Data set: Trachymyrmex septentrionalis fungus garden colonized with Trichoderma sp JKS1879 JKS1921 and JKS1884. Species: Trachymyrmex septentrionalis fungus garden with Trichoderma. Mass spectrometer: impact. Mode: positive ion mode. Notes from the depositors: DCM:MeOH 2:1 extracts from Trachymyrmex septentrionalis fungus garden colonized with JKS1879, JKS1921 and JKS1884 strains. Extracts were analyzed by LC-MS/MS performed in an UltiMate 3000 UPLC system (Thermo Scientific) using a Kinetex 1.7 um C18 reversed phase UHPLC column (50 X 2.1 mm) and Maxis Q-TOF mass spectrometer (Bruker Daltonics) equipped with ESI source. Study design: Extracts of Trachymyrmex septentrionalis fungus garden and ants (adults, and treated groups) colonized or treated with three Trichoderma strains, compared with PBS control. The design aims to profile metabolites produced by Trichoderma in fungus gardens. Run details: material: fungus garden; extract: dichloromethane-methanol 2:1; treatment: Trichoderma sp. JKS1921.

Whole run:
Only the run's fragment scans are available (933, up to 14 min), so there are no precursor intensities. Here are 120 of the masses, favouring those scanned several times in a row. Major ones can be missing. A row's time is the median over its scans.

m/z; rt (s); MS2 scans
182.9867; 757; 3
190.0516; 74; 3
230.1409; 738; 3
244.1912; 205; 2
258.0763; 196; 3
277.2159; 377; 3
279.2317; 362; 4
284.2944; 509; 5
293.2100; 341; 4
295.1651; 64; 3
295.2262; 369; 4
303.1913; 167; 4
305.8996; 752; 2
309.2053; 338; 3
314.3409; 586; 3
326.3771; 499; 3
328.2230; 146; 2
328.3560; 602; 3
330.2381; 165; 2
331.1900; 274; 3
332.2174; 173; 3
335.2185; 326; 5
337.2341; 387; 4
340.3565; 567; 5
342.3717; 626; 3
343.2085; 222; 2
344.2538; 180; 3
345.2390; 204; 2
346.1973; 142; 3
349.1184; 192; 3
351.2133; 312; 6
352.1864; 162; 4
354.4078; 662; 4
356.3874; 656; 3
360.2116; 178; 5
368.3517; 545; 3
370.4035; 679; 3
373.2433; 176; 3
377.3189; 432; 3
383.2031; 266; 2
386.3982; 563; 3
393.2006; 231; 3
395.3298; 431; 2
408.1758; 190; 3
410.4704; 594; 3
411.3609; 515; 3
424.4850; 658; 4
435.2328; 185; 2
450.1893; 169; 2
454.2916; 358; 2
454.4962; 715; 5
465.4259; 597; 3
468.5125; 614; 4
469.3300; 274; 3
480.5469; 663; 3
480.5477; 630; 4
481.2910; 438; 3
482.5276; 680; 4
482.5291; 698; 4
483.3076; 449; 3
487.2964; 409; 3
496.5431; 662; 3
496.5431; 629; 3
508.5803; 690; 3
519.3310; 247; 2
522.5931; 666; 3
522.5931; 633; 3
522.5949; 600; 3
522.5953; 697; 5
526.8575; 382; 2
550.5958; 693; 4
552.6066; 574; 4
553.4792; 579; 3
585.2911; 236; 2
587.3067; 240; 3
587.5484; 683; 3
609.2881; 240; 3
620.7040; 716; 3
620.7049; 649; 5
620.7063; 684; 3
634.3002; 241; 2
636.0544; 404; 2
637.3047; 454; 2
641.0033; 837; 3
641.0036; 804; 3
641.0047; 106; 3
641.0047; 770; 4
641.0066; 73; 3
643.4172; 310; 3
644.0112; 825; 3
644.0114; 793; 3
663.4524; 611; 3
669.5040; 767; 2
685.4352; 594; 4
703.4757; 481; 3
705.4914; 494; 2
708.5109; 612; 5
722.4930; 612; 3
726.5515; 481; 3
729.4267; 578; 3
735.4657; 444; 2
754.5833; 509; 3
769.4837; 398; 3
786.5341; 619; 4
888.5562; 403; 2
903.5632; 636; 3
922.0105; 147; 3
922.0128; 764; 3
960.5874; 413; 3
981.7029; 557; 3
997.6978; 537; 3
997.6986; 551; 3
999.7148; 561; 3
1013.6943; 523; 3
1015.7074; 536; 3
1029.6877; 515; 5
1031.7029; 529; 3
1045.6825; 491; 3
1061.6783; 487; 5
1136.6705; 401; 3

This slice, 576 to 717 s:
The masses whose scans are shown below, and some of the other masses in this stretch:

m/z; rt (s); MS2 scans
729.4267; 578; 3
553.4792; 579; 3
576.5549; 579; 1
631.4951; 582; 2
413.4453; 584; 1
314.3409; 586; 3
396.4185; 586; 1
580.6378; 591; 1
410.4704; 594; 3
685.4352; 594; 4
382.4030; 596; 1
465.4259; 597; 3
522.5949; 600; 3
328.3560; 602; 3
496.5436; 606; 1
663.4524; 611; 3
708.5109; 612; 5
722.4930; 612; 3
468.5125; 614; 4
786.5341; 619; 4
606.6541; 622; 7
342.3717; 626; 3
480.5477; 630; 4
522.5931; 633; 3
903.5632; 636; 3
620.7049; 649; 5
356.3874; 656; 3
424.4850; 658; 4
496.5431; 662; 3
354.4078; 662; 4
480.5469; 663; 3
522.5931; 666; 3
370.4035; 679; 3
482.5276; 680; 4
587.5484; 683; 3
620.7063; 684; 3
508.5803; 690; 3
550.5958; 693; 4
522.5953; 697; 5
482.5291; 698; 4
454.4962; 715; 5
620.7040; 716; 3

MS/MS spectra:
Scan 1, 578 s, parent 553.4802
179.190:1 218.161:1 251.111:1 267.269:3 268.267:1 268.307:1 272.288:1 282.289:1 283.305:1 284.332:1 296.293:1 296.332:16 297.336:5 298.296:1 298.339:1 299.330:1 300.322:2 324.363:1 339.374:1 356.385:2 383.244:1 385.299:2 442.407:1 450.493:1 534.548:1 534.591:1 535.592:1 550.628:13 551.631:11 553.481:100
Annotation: Tentative composition C32H66NaO5+. This ion alone may not settle the call.

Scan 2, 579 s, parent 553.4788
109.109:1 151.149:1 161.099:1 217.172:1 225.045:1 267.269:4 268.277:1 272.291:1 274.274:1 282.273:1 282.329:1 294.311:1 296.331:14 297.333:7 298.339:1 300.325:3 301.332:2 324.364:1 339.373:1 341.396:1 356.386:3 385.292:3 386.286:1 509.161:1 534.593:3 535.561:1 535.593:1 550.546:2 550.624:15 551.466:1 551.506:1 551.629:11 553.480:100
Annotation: Tentative composition C32H66NaO5+. This ion alone may not settle the call.

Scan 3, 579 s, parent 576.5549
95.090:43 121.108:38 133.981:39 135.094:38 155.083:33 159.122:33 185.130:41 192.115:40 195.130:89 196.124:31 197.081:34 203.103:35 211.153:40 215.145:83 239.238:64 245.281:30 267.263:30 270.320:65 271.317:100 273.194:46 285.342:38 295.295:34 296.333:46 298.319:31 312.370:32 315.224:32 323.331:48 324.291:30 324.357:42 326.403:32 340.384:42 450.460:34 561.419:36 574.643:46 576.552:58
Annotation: Tentative composition C34H74NO5+. A better scan would help confirm this. Much of the strong signal is not assigned to this ion.

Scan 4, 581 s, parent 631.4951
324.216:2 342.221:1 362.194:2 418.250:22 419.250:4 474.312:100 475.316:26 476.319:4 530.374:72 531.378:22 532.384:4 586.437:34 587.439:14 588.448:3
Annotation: Tentative composition C37H68NaO6+. A better scan would help confirm this. Much of the strong signal is not assigned to this ion.

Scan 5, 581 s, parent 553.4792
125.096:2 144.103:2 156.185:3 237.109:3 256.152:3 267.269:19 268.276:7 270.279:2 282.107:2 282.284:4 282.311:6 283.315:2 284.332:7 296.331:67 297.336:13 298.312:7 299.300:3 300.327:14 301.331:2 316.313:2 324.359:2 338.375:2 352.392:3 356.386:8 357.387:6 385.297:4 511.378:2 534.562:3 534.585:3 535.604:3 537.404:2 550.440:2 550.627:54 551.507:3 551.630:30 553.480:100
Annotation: Tentative composition C32H66NaO5+. This ion alone may not settle the call.

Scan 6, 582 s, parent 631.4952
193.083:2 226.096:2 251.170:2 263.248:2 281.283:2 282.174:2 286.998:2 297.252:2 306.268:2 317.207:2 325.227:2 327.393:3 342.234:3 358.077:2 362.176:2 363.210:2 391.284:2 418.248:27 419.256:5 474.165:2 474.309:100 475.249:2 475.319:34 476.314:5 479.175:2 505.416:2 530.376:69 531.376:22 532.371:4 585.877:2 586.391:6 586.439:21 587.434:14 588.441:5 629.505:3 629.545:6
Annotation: Tentative composition C37H68NaO6+. A better scan would help confirm this. Much of the strong signal is not assigned to this ion.

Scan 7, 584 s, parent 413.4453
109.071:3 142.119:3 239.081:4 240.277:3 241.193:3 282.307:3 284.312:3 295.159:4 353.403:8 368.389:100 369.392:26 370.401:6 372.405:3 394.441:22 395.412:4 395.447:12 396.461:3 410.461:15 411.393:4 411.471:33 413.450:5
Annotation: Tentative composition C26H57N2O+. This ion alone may not settle the call. Much of the strong signal is not assigned to this ion.

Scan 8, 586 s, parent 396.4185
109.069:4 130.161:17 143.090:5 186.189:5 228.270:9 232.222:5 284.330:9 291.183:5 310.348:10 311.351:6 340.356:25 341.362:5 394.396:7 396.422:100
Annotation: Tentative composition C26H54NO+.

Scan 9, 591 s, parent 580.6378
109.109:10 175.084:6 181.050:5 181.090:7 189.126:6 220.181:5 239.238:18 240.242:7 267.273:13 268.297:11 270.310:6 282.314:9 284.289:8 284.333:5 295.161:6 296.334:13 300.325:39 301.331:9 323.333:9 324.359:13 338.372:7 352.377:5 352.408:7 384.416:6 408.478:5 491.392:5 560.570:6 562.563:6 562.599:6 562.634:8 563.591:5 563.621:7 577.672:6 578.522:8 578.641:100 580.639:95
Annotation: Tentative composition C39H82NO+.

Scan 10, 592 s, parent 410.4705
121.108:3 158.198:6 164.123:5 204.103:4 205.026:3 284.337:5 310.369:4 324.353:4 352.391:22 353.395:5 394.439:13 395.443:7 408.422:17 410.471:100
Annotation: Tentative composition C28H60N+.

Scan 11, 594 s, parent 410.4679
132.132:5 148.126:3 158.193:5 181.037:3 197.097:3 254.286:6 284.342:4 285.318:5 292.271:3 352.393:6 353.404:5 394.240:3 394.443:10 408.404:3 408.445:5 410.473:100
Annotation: Tentative composition C28H60N+. A better scan would help confirm this.

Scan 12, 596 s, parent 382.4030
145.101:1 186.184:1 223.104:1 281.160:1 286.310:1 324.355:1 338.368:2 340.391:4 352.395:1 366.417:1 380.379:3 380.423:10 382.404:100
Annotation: Tentative composition C25H52NO+. A better scan would help confirm this.

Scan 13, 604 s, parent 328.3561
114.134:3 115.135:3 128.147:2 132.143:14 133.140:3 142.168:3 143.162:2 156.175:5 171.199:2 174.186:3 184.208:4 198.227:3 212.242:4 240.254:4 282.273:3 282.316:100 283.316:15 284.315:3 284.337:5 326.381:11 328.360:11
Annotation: Tentative composition C21H46NO+. This spectrum alone may not be enough to confirm it.
Fragment ions:
- 156.175 C10H22N+
- 282.316 C19H40N+
- 328.360 C21H46NO+ precursor

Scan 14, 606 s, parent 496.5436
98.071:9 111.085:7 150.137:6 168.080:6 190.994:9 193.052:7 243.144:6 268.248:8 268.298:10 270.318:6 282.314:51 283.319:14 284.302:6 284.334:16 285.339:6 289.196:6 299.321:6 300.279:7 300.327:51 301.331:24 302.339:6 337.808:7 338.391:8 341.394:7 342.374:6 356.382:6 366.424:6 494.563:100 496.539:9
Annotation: Tentative composition C33H70NO+. A better scan would help confirm this.

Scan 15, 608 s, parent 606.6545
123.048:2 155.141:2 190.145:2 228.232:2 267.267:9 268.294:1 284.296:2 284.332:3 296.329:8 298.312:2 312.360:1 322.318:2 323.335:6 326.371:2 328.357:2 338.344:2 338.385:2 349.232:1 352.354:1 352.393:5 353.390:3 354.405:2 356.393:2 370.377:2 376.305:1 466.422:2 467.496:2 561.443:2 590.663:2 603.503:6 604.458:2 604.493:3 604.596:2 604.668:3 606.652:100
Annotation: Likely siloxane background ion. A better scan would help confirm this.

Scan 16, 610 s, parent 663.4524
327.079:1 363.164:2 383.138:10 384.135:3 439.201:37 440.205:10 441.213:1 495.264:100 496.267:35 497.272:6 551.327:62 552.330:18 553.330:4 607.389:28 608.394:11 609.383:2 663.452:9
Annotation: Tentative composition C42H64O4P+. This ion alone may not settle the call.

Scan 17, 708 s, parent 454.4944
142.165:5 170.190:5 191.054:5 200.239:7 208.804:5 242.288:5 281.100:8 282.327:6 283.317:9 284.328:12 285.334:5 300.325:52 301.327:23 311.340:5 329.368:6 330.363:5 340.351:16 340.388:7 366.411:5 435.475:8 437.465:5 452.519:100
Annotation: Tentative composition C30H64NO+. A better scan would help confirm this. Much of the strong signal is not assigned to this ion.

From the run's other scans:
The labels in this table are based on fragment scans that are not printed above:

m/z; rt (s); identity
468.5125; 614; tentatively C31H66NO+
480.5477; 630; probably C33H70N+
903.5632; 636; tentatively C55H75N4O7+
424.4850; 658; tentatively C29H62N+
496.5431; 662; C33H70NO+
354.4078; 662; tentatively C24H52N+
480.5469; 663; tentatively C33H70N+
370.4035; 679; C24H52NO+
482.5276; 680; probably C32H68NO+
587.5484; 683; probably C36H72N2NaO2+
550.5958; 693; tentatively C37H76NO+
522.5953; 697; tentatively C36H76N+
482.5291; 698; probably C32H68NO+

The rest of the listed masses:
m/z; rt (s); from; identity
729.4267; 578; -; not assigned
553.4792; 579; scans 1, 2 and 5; tentatively C32H66NaO5+
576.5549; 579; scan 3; tentatively C34H74NO5+ (the spectrum may be mixed)
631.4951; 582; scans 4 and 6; tentatively C37H68NaO6+ (the spectrum may be mixed)
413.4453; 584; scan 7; tentatively C26H57N2O+ (the spectrum may be mixed)
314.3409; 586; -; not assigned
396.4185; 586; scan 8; tentatively C26H54NO+
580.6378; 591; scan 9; tentatively C39H82NO+
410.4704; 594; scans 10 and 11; tentatively C28H60N+
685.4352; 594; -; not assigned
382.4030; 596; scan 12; tentatively C25H52NO+
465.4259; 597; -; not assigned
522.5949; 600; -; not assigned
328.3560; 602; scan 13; tentatively C21H46NO+
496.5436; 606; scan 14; tentatively C33H70NO+
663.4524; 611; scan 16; tentatively C42H64O4P+
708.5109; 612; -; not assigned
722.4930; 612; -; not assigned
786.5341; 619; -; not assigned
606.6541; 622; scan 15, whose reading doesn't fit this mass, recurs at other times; not assigned (perhaps background, or a peak's tail)
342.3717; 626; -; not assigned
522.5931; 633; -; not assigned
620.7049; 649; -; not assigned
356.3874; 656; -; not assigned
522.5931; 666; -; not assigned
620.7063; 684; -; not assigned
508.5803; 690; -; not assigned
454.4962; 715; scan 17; tentatively C30H64NO+ (the spectrum may be mixed)
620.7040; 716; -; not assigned